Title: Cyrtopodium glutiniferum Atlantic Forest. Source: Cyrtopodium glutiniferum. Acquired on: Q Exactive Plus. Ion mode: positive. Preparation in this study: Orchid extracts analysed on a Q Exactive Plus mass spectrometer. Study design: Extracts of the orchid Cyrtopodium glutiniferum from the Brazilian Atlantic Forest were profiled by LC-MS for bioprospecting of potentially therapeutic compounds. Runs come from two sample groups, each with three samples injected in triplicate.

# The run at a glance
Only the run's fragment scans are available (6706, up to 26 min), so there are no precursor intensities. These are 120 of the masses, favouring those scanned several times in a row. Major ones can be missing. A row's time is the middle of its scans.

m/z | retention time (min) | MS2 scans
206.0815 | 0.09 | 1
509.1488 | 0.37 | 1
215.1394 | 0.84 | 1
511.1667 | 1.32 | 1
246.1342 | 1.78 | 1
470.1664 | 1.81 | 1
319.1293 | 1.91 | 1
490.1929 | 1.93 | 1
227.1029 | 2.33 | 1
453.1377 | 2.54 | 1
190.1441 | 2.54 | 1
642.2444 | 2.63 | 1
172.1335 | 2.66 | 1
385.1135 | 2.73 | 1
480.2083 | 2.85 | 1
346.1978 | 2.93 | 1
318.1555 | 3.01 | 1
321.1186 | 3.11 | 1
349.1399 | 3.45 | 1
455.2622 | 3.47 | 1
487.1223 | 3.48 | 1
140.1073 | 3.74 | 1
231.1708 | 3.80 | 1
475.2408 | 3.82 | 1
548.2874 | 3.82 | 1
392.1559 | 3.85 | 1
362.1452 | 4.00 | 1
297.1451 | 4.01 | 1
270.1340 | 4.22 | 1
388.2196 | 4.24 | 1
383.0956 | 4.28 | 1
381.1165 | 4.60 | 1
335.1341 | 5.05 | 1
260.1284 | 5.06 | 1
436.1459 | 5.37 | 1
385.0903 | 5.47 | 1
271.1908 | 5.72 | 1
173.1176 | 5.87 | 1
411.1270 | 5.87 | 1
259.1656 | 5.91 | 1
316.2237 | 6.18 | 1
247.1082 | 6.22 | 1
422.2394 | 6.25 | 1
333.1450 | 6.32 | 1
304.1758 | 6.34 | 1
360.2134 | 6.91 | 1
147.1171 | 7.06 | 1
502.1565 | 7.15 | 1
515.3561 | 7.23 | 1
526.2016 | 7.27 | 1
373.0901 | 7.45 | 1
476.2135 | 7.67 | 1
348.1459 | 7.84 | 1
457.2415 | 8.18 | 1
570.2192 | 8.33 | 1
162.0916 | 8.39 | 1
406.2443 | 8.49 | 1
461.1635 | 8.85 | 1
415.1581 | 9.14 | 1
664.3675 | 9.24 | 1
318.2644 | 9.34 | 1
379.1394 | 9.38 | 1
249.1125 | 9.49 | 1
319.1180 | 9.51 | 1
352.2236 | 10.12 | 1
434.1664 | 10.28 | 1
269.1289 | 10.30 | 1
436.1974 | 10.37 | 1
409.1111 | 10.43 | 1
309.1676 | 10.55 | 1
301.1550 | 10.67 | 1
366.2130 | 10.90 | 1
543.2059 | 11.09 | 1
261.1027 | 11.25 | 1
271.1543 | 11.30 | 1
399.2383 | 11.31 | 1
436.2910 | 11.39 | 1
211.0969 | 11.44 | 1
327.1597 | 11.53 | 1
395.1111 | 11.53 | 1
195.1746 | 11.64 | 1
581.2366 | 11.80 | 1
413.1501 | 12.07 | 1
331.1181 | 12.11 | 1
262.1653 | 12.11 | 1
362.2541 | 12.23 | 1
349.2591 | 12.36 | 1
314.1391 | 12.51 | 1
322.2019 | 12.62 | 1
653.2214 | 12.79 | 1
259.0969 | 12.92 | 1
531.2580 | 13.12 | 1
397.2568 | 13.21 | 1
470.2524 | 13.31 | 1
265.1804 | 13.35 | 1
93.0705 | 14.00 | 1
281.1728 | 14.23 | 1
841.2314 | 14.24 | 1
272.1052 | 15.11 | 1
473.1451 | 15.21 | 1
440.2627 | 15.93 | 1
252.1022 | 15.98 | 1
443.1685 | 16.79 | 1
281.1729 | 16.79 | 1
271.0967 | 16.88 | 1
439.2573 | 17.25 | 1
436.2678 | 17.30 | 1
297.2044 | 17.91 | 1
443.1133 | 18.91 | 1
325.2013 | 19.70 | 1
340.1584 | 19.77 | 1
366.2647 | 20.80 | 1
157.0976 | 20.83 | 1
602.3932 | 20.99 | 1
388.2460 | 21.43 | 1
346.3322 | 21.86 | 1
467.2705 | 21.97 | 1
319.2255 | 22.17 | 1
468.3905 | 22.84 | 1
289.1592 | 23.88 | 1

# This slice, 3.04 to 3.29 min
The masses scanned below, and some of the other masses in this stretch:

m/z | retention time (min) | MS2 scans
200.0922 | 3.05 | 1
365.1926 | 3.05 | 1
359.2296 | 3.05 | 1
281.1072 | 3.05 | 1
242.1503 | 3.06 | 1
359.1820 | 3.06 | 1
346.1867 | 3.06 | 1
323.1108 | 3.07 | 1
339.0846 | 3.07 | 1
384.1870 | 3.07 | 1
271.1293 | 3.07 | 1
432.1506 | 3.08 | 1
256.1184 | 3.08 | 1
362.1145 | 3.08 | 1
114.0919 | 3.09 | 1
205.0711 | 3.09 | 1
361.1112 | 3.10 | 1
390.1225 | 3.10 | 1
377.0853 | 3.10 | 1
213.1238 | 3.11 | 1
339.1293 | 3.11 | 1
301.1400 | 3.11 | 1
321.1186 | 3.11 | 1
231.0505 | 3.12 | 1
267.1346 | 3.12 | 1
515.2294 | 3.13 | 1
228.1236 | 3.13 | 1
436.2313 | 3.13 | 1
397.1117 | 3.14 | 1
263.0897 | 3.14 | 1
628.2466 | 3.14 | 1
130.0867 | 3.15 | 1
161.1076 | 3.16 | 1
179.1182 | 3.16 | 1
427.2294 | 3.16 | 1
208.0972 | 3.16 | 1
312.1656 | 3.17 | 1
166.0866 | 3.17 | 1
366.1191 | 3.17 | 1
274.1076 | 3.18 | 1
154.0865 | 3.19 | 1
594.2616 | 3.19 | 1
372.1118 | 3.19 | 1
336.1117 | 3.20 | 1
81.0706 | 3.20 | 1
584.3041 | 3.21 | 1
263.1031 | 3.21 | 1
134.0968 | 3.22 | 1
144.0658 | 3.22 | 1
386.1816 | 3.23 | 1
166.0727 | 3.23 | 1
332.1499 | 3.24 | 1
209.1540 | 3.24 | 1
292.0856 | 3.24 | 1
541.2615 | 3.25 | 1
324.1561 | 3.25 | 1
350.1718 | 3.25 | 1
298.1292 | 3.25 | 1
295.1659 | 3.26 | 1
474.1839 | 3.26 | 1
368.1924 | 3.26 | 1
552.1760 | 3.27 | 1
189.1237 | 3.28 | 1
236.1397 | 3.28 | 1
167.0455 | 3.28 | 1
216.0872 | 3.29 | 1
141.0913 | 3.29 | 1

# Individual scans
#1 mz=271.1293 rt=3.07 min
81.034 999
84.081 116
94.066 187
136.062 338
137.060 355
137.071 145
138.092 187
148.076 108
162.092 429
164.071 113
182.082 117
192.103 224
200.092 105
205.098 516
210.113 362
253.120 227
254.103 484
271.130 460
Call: Composition C12H19N2O5+; not identified further.
Fragment ions: m/z 81.034 C5H5O+ loss of C7H14N2O4; m/z 84.081 C5H10N+ loss of C7H9NO5; m/z 94.066 C6H8N+ loss of C6H11NO5; m/z 137.060 C8H9O2+ loss of C4H10N2O3; m/z 137.071 C7H9N2O+ loss of C5H10O4; m/z 138.092 C8H12NO+ loss of C4H7NO4; m/z 148.076 C9H10NO+ loss of C3H9NO4; m/z 162.092 C10H12NO+ loss of C2H7NO4; m/z 164.071 C9H10NO2+ loss of C3H9NO3; m/z 182.082 C9H12NO3+ loss of C3H7NO2; m/z 192.103 C11H14NO2+ loss of CH5NO3; m/z 200.092 C9H14NO4+ loss of C3H5NO; m/z 205.098 C11H13N2O2+; m/z 210.113 C11H16NO3+ loss of CH3NO2; m/z 253.120 C12H17N2O4+ loss of H2O; m/z 254.103 C12H16NO5+ loss of NH3; m/z 271.130 precursor

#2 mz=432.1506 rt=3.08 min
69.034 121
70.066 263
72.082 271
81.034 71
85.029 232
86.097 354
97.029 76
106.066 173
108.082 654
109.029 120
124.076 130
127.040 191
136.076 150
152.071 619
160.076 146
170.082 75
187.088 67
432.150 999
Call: Composition C18H26NO11+; not identified further.
Fragment ions: m/z 69.034 C4H5O+; m/z 70.066 C4H8N+; m/z 72.082 C4H10N+; m/z 81.034 C5H5O+; m/z 85.029 C4H5O2+; m/z 86.097 C5H12N+; m/z 97.029 C5H5O2+; m/z 106.066 C7H8N+; m/z 108.082 C7H10N+; m/z 109.029 C6H5O2+; m/z 124.076 C7H10NO+; m/z 127.040 C6H7O3+; m/z 136.076 C8H10NO+; m/z 152.071 C8H10NO2+; m/z 160.076 C10H10NO+; m/z 170.082 C8H12NO3+; m/z 432.150 precursor

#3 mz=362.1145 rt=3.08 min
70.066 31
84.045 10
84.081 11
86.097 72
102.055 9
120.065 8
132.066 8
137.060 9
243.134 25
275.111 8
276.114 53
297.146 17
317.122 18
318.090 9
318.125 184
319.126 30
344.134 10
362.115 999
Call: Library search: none. Ranked ion formulas (unconfirmed): C20H16N3O4+ 0.48. Losses from the precursor: CO2 to 318.125, C3H2O3 to 276.114. By mass alone: 102.055 C4H8NO2+, 86.097 C5H12N+, 84.081 C5H10N+, 84.045 C4H6NO+, 70.066 C4H8N+.

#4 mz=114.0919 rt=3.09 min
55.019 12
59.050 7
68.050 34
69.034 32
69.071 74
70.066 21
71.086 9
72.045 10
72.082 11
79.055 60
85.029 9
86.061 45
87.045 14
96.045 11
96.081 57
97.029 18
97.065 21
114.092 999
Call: Composition C6H12NO+; not identified further.
Fragment ions: m/z 55.019 C3H3O+ loss of C3H9N; m/z 59.050 C3H7O+ loss of C3H5N; m/z 68.050 C4H6N+ loss of C2H6O; m/z 69.034 C4H5O+ loss of C2H7N; m/z 69.071 C5H9+ loss of CH3NO; m/z 70.066 C4H8N+ loss of C2H4O; m/z 71.086 C5H11+ loss of HNCO; m/z 72.045 C3H6NO+ loss of C3H6; m/z 72.082 C4H10N+ loss of C2H2O; m/z 79.055 C6H7+ loss of H2O + NH3; m/z 86.061 C4H8NO+ loss of C2H4; m/z 96.081 C6H10N+ loss of H2O; m/z 97.065 C6H9O+ loss of NH3; m/z 114.092 precursor

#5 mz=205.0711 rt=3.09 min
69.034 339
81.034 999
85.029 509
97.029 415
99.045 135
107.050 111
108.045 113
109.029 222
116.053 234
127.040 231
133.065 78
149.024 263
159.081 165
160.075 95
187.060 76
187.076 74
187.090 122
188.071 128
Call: Composition C8H13O6+; not identified further.
Fragment ions: m/z 69.034 C4H5O+ loss of C4H8O5; m/z 81.034 C5H5O+ loss of C3H8O5; m/z 85.029 C4H5O2+ loss of C4H8O4; m/z 97.029 C5H5O2+ loss of C3H8O4; m/z 99.045 C5H7O2+ loss of C3H6O4; m/z 107.050 C7H7O+; m/z 109.029 C6H5O2+; m/z 127.040 C6H7O3+ loss of C2H6O3; m/z 187.060 C8H11O5+ loss of H2O

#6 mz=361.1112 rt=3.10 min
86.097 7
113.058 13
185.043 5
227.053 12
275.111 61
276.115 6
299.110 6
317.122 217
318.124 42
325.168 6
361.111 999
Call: C13H22NaO10+; most likely C13H22O10 as [M+Na]+. No structure assigned.
Fragment ions: m/z 113.058 C4H10NaO2+; m/z 227.053 C8H12NaO6+ loss of C5H10O4; m/z 275.111 C10H20NaO7+ loss of C3H2O3; m/z 317.122 C12H22NaO8+ loss of CO2; m/z 361.111 precursor

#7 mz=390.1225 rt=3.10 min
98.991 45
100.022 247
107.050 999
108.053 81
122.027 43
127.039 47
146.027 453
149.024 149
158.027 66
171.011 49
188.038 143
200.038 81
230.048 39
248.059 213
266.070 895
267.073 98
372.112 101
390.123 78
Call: C16H24NO8S+; most likely C16H23NO8S as [M+H]+. No structure assigned.
Fragment ions: m/z 98.991 C4H3OS+; m/z 100.022 C4H6NS+; m/z 107.050 C7H7O+; m/z 122.027 C3H8NO2S+; m/z 127.039 C6H7O3+; m/z 146.027 C5H8NO2S+; m/z 149.024 C8H5O3+; m/z 158.027 C6H8NO2S+; m/z 171.011 C7H7O3S+; m/z 188.038 C7H10NO3S+; m/z 200.038 C8H10NO3S+ loss of C8H14O5; m/z 248.059 C9H14NO5S+ loss of C7H10O3; m/z 266.070 C9H16NO6S+ loss of C7H8O2; m/z 372.112 C16H22NO7S+ loss of H2O; m/z 390.123 precursor

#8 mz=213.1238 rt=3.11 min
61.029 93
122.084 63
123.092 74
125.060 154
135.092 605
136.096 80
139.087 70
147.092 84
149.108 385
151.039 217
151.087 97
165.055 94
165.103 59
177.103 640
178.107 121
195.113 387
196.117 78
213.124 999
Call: C10H17N2O3+; most likely C10H16N2O3 as [M+H]+. No structure assigned.
Fragment ions: m/z 61.029 C2H5O2+ loss of C8H12N2O; m/z 123.092 C7H11N2+ loss of C3H6O3; m/z 125.060 C7H9O2+ loss of C3H8N2O; m/z 135.092 C8H11N2+ loss of C2H6O3; m/z 139.087 C7H11N2O+ loss of C3H6O2; m/z 147.092 C9H11N2+; m/z 149.108 C9H13N2+ loss of CH2O2 + H2O; m/z 151.087 C8H11N2O+ loss of C2H6O2; m/z 165.103 C9H13N2O+ loss of CH4O2; m/z 177.103 C10H13N2O+ loss of 2 H2O; m/z 195.113 C10H15N2O2+ loss of H2O; m/z 213.124 precursor

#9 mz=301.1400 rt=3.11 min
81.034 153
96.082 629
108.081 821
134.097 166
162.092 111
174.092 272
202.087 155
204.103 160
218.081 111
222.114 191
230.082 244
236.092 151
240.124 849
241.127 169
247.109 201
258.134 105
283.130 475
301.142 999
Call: C13H21N2O6+; most likely C13H20N2O6 as [M+H]+. No structure assigned.
Fragment ions: m/z 81.034 C5H5O+; m/z 96.082 C6H10N+; m/z 108.081 C7H10N+ loss of C6H11NO6; m/z 134.097 C9H12N+ loss of C4H9NO6; m/z 162.092 C10H12NO+ loss of C3H9NO5; m/z 174.092 C11H12NO+; m/z 202.087 C12H12NO2+; m/z 204.103 C12H14NO2+; m/z 218.081 C12H12NO3+; m/z 222.114 C12H16NO3+ loss of CH5NO3; m/z 230.082 C13H12NO3+; m/z 236.092 C12H14NO4+; m/z 240.124 C12H18NO4+ loss of CH3NO2; m/z 247.109 C13H15N2O3+ loss of 3 H2O; m/z 283.130 C13H19N2O5+ loss of H2O; m/z 301.142 precursor

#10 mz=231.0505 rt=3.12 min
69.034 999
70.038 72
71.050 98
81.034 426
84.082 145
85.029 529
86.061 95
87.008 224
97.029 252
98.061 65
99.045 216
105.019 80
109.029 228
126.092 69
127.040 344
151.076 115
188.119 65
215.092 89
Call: Level 4: C9H11O7+.
Fragment ions: m/z 69.034 C4H5O+ loss of C5H6O6; m/z 71.050 C4H7O+ loss of C5H4O6; m/z 81.034 C5H5O+ loss of C4H6O6; m/z 85.029 C4H5O2+ loss of C5H6O5; m/z 87.008 C3H3O3+ loss of C6H8O4; m/z 97.029 C5H5O2+ loss of C4H6O5; m/z 99.045 C5H7O2+ loss of C4H4O5; m/z 105.019 C3H5O4+ loss of C6H6O3; m/z 109.029 C6H5O2+ loss of C3H6O5; m/z 127.040 C6H7O3+ loss of C3H4O4

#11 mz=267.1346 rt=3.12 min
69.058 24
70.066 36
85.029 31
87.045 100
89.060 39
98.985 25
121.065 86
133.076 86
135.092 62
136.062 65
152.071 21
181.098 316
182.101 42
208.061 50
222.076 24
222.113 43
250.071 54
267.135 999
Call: Best ion formula, uncertain: C13H19N2O4+.
Fragment ions: m/z 70.066 C4H8N+ loss of C9H11NO4; m/z 85.029 C4H5O2+ loss of C9H14N2O2; m/z 87.045 C4H7O2+ loss of C9H12N2O2; m/z 89.060 C4H9O2+ loss of C9H10N2O2; m/z 121.065 C8H9O+ loss of C5H10N2O3; m/z 133.076 C8H9N2+ loss of C5H10O4; m/z 135.092 C8H11N2+ loss of C5H8O4; m/z 136.062 C4H10NO4+ loss of C9H9N; m/z 152.071 C8H10NO2+ loss of C5H9NO2; m/z 181.098 C9H13N2O2+ loss of C4H6O2; m/z 208.061 C10H10NO4+ loss of C3H9N; m/z 222.076 C11H12NO4+ loss of C2H7N; m/z 222.113 C12H16NO3+ loss of CH3NO; m/z 267.135 precursor

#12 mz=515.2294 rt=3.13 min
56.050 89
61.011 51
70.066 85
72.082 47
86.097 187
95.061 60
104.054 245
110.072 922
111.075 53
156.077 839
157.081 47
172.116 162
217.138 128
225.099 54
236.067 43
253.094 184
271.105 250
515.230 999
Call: Composition C21H35N6O7S+; not identified further.
Fragment ions: m/z 56.050 C3H6N+; m/z 61.011 C2H5S+; m/z 70.066 C4H8N+; m/z 72.082 C4H10N+; m/z 86.097 C5H12N+; m/z 95.061 C5H7N2+; m/z 104.054 C4H10NS+; m/z 110.072 C5H8N3+; m/z 156.077 C6H10N3O2+; m/z 172.116 C9H18NS+; m/z 217.138 C10H21N2OS+; m/z 225.099 C9H13N4O3+; m/z 236.067 C10H10N3O4+; m/z 253.094 C10H13N4O4+; m/z 271.105 C10H15N4O5+; m/z 515.230 precursor

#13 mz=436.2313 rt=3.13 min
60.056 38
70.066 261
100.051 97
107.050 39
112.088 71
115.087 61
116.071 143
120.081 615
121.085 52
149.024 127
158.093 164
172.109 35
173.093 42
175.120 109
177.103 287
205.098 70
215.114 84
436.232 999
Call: C19H30N7O5+; most likely C19H29N7O5 as [M+H]+. No structure assigned. Class: Polypeptides.
Ranked candidates for C19H29N7O5 [M+H]+: N=C(N)NCCCC(NC(=O)CNC(=O)C(Cc1ccccc1)NC(=O)CN)C(=O)O (in silico) 0.12; something else 0.88
Fragment ions: m/z 70.066 C4H8N+; m/z 100.051 C3H6N3O+; m/z 107.050 C7H7O+; m/z 112.088 C5H10N3+; m/z 115.087 C5H11N2O+; m/z 116.071 C5H10NO2+; m/z 120.081 C8H10N+; m/z 149.024 C8H5O3+; m/z 158.093 C6H12N3O2+; m/z 172.109 C7H14N3O2+; m/z 173.093 C7H13N2O3+; m/z 175.120 C6H15N4O2+; m/z 177.103 C10H13N2O+; m/z 205.098 C11H13N2O2+; m/z 215.114 C8H15N4O3+; m/z 436.232 precursor

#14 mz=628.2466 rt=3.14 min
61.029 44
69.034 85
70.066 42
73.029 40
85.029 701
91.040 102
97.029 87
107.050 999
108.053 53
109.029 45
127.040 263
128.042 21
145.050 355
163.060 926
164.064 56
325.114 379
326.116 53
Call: C25H42NO17+; most likely C25H38O17 as [M+NH4]+. No structure assigned. Class: Organooxygen compounds.
Fragment ions: m/z 61.029 C2H5O2+; m/z 69.034 C4H5O+; m/z 73.029 C3H5O2+; m/z 85.029 C4H5O2+; m/z 91.040 C3H7O3+; m/z 97.029 C5H5O2+; m/z 107.050 C7H7O+; m/z 109.029 C6H5O2+; m/z 127.040 C6H7O3+; m/z 145.050 C6H9O4+; m/z 163.060 C6H11O5+; m/z 325.114 C12H21O10+

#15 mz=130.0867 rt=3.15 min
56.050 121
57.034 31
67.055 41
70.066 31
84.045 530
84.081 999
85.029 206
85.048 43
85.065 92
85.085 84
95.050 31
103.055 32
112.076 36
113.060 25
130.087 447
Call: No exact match. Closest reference: Glutamic acid gamma methyl ester, COC(=O)CCC(N)C(=O)O ([M+H]+ 162.0761), shifted by -31.9898 (-O2). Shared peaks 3, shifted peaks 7. Ion C6H12NO2+, neutral C6H11NO2. The formula is firmer than the structure.
Fragment ions: m/z 56.050 C3H6N+ loss of C3H6O2; m/z 57.034 C3H5O+ loss of C3H7NO; m/z 67.055 C5H7+ loss of CH5NO2; m/z 70.066 C4H8N+ loss of C2H4O2; m/z 84.045 C4H6NO+ loss of C2H6O; m/z 84.081 C5H10N+ loss of CH2O2; m/z 85.029 C4H5O2+ loss of C2H7N; m/z 85.065 C5H9O+ loss of CH3NO; m/z 95.050 C6H7O+ loss of H2O + NH3; m/z 112.076 C6H10NO+ loss of H2O; m/z 113.060 C6H9O2+ loss of NH3; m/z 130.087 precursor

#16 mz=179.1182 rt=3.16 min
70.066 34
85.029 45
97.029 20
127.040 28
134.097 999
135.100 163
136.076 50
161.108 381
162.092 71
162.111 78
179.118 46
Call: Composition C10H15N2O+; not identified further.
Fragment ions: m/z 134.097 C9H12N+ loss of CH3NO; m/z 136.076 C8H10NO+ loss of C2H5N; m/z 161.108 C10H13N2+ loss of H2O; m/z 162.092 C10H12NO+ loss of NH3; m/z 179.118 precursor

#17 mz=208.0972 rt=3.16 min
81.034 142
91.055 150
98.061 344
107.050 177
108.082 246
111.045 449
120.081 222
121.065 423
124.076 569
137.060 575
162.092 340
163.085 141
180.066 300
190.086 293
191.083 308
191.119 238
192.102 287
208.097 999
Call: Composition C11H14NO3+; not identified further.
Ranked candidates for C11H15NO4 [M+H-H2O]+: O=C(O)C1CCCN1Cc1ccc(CO)o1 0.10; something else 0.90
Fragment ions: m/z 81.034 C5H5O+ loss of C6H9NO2; m/z 91.055 C7H7+ loss of C4H7NO3; m/z 98.061 C5H8NO+ loss of C6H6O2; m/z 107.050 C7H7O+ loss of C4H7NO2; m/z 108.082 C7H10N+ loss of C4H4O3; m/z 111.045 C6H7O2+ loss of C5H7NO; m/z 120.081 C8H10N+ loss of C3H4O3; m/z 121.065 C8H9O+ loss of C3H5NO2; m/z 124.076 C7H10NO+ loss of C4H4O2; m/z 137.060 C8H9O2+ loss of C3H5NO; m/z 162.092 C10H12NO+ loss of CH2O2; m/z 180.066 C9H10NO3+ loss of C2H4; m/z 190.086 C11H12NO2+ loss of H2O; m/z 208.097 precursor

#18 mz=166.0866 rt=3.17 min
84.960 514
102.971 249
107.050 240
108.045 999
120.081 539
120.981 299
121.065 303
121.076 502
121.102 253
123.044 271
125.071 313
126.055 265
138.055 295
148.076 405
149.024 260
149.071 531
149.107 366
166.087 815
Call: C9H12NO2+; most likely C9H11NO2 as [M+H]+. No structure assigned.
Ranked candidates: Corbadrine, CC(N)C(O)c1ccc(O)c(O)c1 as [M+H-H2O]+ 0.10; 5-(3-Pyridyl)-2-hydroxytetrahydrofuran, OC1CCC(c2cccnc2)O1 as [M+H]+ 0.07; something else 0.83
Fragment ions: m/z 107.050 C7H7O+ loss of C2H5NO; m/z 108.045 C6H6NO+ loss of C3H6O; m/z 120.081 C8H10N+ loss of CH2O2; m/z 121.065 C8H9O+ loss of CH3NO; m/z 123.044 C7H7O2+ loss of C2H5N; m/z 126.055 C6H8NO2+ loss of C3H4; m/z 138.055 C7H8NO2+ loss of C2H4; m/z 148.076 C9H10NO+ loss of H2O; m/z 166.087 precursor

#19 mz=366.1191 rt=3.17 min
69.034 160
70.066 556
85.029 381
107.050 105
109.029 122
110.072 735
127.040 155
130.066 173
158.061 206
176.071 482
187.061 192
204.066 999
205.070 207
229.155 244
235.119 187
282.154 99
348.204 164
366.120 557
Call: C17H20NO8+; most likely C17H19NO8 as [M+H]+. No structure assigned.
Fragment ions: m/z 69.034 C4H5O+; m/z 70.066 C4H8N+; m/z 85.029 C4H5O2+; m/z 107.050 C7H7O+; m/z 109.029 C6H5O2+; m/z 127.040 C6H7O3+; m/z 130.066 C9H8N+; m/z 158.061 C10H8NO+; m/z 176.071 C10H10NO2+ loss of C7H10O6; m/z 187.061 C8H11O5+ loss of C9H9NO3; m/z 204.066 C11H10NO3+ loss of C6H10O5; m/z 366.120 precursor

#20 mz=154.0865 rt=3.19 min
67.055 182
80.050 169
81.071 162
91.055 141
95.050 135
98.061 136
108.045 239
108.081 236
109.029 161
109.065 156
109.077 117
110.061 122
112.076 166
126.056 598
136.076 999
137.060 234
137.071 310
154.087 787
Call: Composition C8H12NO2+; not identified further.
Fragment ions: m/z 67.055 C5H7+ loss of C3H5NO2; m/z 80.050 C5H6N+ loss of C3H6O2; m/z 81.071 C6H9+ loss of C2H3NO2; m/z 91.055 C7H7+ loss of CH5NO2; m/z 95.050 C6H7O+ loss of C2H5NO; m/z 98.061 C5H8NO+ loss of C3H4O; m/z 108.045 C6H6NO+ loss of C2H6O; m/z 108.081 C7H10N+ loss of CH2O2; m/z 109.029 C6H5O2+ loss of C2H7N; m/z 109.065 C7H9O+ loss of CH3NO; m/z 110.061 C6H8NO+ loss of C2H4O; m/z 112.076 C6H10NO+ loss of C2H2O; m/z 126.056 C6H8NO2+ loss of C2H4; m/z 136.076 C8H10NO+ loss of H2O; m/z 137.060 C8H9O2+ loss of NH3; m/z 154.087 precursor

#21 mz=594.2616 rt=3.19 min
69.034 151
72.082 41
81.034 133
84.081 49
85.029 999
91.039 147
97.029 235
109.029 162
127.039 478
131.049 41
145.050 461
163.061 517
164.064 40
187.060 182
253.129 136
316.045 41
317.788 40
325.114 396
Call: C22H44NO17+; most likely C22H40O17 as [M+NH4]+. No structure assigned.
Fragment ions: m/z 69.034 C4H5O+; m/z 81.034 C5H5O+; m/z 85.029 C4H5O2+; m/z 91.039 C3H7O3+; m/z 97.029 C5H5O2+; m/z 109.029 C6H5O2+; m/z 127.039 C6H7O3+; m/z 131.049 C9H7O+; m/z 145.050 C6H9O4+; m/z 163.061 C6H11O5+; m/z 187.060 C8H11O5+; m/z 253.129 C10H21O7+; m/z 325.114 C12H21O10+

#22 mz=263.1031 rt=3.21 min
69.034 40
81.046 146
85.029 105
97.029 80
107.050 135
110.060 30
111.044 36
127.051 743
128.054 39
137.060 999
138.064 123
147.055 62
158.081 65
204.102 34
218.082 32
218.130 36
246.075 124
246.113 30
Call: C13H15N2O4+; most likely C13H14N2O4 as [M+H]+. No structure assigned.
Fragment ions: m/z 69.034 C4H5O+ loss of C9H10N2O3; m/z 81.046 C4H5N2+ loss of C9H10O4; m/z 85.029 C4H5O2+ loss of C9H10N2O2; m/z 97.029 C5H5O2+ loss of C8H10N2O2; m/z 107.050 C7H7O+ loss of C6H8N2O3; m/z 127.051 C5H7N2O2+ loss of C8H8O2; m/z 137.060 C8H9O2+ loss of C5H6N2O2; m/z 147.055 C8H7N2O+ loss of C5H8O3; m/z 158.081 C7H12NO3+ loss of C6H3NO

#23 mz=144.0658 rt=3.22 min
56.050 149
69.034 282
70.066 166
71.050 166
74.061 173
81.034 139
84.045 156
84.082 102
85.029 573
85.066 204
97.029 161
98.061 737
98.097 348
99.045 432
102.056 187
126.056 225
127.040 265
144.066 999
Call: Composition C6H10NO3+; not identified further.
Fragment ions: m/z 56.050 C3H6N+ loss of C3H4O3; m/z 69.034 C4H5O+ loss of C2H5NO2; m/z 70.066 C4H8N+ loss of C2H2O3; m/z 71.050 C4H7O+ loss of C2H3NO2; m/z 74.061 C3H8NO+ loss of C3H2O2; m/z 81.034 C5H5O+ loss of CH5NO2; m/z 84.045 C4H6NO+ loss of C2H4O2; m/z 85.029 C4H5O2+ loss of C2H5NO; m/z 85.066 C5H9O+ loss of CHNO2; m/z 97.029 C5H5O2+ loss of CH5NO; m/z 98.061 C5H8NO+ loss of CH2O2; m/z 99.045 C5H7O2+ loss of CH3NO; m/z 102.056 C4H8NO2+ loss of C2H2O; m/z 126.056 C6H8NO2+ loss of H2O; m/z 127.040 C6H7O3+ loss of NH3; m/z 144.066 precursor

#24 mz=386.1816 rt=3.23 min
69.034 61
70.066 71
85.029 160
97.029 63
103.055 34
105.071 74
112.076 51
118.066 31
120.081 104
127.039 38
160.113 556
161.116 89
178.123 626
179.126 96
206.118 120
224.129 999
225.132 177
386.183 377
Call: C18H28NO8+; most likely C18H27NO8 as [M+H]+. No structure assigned. Class: Carboxylic acids and derivatives.
Ranked candidates for C18H27NO8 [M+H]+: CC(CNC(Cc1ccccc1)C(=O)O)OC1OC(CO)C(O)C(O)C1O (in silico) 0.21; something else 0.79
Fragment ions: m/z 69.034 C4H5O+; m/z 70.066 C4H8N+; m/z 85.029 C4H5O2+; m/z 97.029 C5H5O2+; m/z 105.071 C8H9+; m/z 112.076 C6H10NO+; m/z 120.081 C8H10N+; m/z 160.113 C11H14N+; m/z 178.123 C11H16NO+; m/z 206.118 C12H16NO2+ loss of C6H12O6; m/z 224.129 C12H18NO3+ loss of C6H10O5; m/z 386.183 precursor

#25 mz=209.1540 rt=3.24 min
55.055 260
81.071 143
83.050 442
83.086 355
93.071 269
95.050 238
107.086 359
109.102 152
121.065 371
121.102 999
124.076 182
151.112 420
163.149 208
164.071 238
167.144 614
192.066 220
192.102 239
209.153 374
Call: The ion is best explained as C13H21O2+.
Fragment ions: m/z 55.055 C4H7+ loss of C9H14O2; m/z 81.071 C6H9+ loss of C7H12O2; m/z 83.050 C5H7O+ loss of C8H14O; m/z 83.086 C6H11+ loss of C7H10O2; m/z 93.071 C7H9+ loss of C6H12O2; m/z 95.050 C6H7O+ loss of C7H14O; m/z 107.086 C8H11+ loss of C5H10O2; m/z 109.102 C8H13+ loss of C5H8O2; m/z 121.065 C8H9O+ loss of C5H12O; m/z 121.102 C9H13+ loss of C4H8O2; m/z 151.112 C10H15O+ loss of C3H6O; m/z 163.149 C12H19+ loss of CH2O2; m/z 167.144 C11H19O+ loss of C2H2O; m/z 209.153 precursor

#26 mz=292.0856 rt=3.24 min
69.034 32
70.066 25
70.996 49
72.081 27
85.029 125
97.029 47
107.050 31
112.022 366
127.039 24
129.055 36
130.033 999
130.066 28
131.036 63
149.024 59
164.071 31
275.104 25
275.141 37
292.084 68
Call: C11H18NO6S+; most likely C11H17NO6S as [M+H]+. No structure assigned.
Ranked candidates for C11H17NO6S [M+H]+: Cc1nc(COC2OC(CO)C(O)C(O)C2O)cs1 (in silico) 0.14; something else 0.86
Fragment ions: m/z 70.996 C3H3S+; m/z 85.029 C4H5O2+; m/z 97.029 C5H5O2+ loss of C6H13NO4S; m/z 112.022 C5H6NS+ loss of C6H12O6; m/z 130.033 C5H8NOS+ loss of C6H10O5; m/z 149.024 C8H5O3+; m/z 292.084 precursor

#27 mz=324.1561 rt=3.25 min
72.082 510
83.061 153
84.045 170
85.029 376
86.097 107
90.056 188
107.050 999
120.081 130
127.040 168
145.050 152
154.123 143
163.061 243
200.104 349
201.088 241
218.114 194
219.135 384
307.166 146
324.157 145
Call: Best ion formula, uncertain: C15H22N3O5+.
Fragment ions: m/z 72.082 C4H10N+; m/z 83.061 C4H7N2+; m/z 84.045 C4H6NO+; m/z 85.029 C4H5O2+; m/z 86.097 C5H12N+; m/z 90.056 C3H8NO2+; m/z 107.050 C7H7O+; m/z 120.081 C8H10N+; m/z 127.040 C6H7O3+ loss of C9H15N3O2; m/z 145.050 C6H9O4+ loss of C9H13N3O; m/z 154.123 C9H16NO+ loss of C6H6N2O4; m/z 163.061 C6H11O5+ loss of C9H11N3; m/z 200.104 C8H14N3O3+ loss of C7H8O2; m/z 201.088 C8H13N2O4+ loss of C7H9NO; m/z 218.114 C8H16N3O4+ loss of C7H6O; m/z 219.135 C9H19N2O4+ loss of C6H3NO; m/z 324.157 precursor

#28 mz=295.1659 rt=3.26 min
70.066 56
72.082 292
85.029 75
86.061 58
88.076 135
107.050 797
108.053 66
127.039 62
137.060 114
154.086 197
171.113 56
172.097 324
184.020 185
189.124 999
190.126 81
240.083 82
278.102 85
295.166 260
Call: C15H23N2O4+; most likely C15H22N2O4 as [M+H]+. No structure assigned.
Ranked candidates for C15H22N2O4 [M+H]+: CN(C)C1C2OCC(O2)C(NCc2ccccc2O)C1O (in silico) 0.12; something else 0.88
Fragment ions: m/z 70.066 C4H8N+; m/z 72.082 C4H10N+; m/z 85.029 C4H5O2+; m/z 86.061 C4H8NO+; m/z 88.076 C4H10NO+; m/z 107.050 C7H7O+ loss of C8H16N2O3; m/z 127.039 C6H7O3+ loss of C9H16N2O; m/z 137.060 C8H9O2+ loss of C7H14N2O2; m/z 154.086 C8H12NO2+ loss of C7H11NO2; m/z 171.113 C8H15N2O2+ loss of C7H8O2; m/z 172.097 C8H14NO3+ loss of C7H9NO; m/z 189.124 C8H17N2O3+ loss of C7H6O; m/z 295.166 precursor

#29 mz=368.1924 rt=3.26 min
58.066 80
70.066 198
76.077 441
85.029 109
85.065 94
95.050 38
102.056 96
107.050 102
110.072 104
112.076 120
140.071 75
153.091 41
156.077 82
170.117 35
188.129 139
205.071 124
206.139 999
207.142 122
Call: Composition C15H30NO9+; not identified further.
Fragment ions: m/z 58.066 C3H8N+; m/z 70.066 C4H8N+; m/z 76.077 C3H10NO+; m/z 85.029 C4H5O2+; m/z 85.065 C5H9O+; m/z 102.056 C4H8NO2+; m/z 107.050 C7H7O+; m/z 112.076 C6H10NO+; m/z 140.071 C7H10NO2+; m/z 153.091 C9H13O2+; m/z 188.129 C9H18NO3+ loss of C6H12O6; m/z 205.071 C8H13O6+ loss of C7H17NO3; m/z 206.139 C9H20NO4+ loss of C6H10O5

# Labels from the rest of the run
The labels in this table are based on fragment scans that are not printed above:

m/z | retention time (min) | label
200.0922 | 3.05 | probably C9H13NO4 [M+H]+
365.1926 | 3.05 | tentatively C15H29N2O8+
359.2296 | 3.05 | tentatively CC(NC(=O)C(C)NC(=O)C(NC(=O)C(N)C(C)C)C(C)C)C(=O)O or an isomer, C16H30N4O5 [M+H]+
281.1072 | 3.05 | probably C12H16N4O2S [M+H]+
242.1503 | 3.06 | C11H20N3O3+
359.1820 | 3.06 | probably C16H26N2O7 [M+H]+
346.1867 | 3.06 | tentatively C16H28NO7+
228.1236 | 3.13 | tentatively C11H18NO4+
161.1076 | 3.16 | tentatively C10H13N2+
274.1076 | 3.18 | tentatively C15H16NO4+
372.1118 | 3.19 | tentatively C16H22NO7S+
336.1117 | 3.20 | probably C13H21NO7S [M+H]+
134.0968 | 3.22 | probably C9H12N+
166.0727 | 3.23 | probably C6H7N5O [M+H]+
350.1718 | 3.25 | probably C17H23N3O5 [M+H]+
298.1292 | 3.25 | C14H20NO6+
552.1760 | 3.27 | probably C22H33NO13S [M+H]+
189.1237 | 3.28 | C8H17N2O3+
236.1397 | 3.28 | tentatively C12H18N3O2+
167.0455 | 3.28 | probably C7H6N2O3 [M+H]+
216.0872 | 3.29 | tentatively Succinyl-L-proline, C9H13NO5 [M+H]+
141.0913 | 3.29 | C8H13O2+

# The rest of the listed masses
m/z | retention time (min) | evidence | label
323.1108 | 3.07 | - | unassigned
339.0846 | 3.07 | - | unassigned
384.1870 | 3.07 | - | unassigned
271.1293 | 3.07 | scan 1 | C12H19N2O5+
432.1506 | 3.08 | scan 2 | C18H26NO11+
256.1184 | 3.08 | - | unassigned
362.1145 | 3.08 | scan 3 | unassigned
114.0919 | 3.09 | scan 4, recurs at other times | C6H12NO+ (perhaps background, or a peak's tail)
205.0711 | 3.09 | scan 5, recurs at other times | C8H13O6+ (perhaps background, or a peak's tail)
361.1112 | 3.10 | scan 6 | probably C13H22O10 [M+Na]+
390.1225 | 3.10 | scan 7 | probably C16H23NO8S [M+H]+
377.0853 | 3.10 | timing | probably [M+K]+ of the molecule that gives 361.1112 (C13H22O10)
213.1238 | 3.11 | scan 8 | probably C10H16N2O3 [M+H]+
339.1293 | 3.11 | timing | probably [M+H]+ of the molecule that gives 361.1112 (C13H22O10)
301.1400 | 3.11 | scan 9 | probably C13H20N2O6 [M+H]+
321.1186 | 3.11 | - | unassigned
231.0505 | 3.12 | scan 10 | C9H11O7+
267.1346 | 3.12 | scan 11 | tentatively C13H19N2O4+
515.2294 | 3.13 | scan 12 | C21H35N6O7S+
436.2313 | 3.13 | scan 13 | probably C19H29N7O5 [M+H]+
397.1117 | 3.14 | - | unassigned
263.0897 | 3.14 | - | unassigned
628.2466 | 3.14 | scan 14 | probably C25H38O17 [M+NH4]+
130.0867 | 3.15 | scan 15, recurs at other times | probably C6H11NO2 [M+H]+ (perhaps background, or a peak's tail)
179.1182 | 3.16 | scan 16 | C10H15N2O+
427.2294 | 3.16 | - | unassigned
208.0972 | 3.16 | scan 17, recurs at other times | C11H14NO3+ (perhaps background, or a peak's tail)
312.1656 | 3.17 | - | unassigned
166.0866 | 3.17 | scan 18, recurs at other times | probably C9H11NO2 [M+H]+ (perhaps background, or a peak's tail)
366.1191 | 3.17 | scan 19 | probably C17H19NO8 [M+H]+
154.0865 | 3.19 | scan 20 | C8H12NO2+
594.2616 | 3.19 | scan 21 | probably C22H40O17 [M+NH4]+
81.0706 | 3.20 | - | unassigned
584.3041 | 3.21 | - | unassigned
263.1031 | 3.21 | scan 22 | probably C13H14N2O4 [M+H]+
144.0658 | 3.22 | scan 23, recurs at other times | C6H10NO3+ (perhaps background, or a peak's tail)
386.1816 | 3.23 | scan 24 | probably C18H27NO8 [M+H]+
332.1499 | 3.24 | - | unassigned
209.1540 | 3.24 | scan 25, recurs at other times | C13H21O2+ (perhaps background, or a peak's tail)
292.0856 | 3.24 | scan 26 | probably C11H17NO6S [M+H]+
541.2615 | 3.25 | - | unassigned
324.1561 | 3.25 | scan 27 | tentatively C15H22N3O5+
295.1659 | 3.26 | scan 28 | probably C15H22N2O4 [M+H]+
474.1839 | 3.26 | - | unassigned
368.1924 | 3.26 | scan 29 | C15H30NO9+

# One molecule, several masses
- At 3.10 min, 3 masses probably come from one molecule, C13H22O10: 361.1112 [M+Na]+, 339.1293 [M+H]+ and 377.0853 [M+K]+.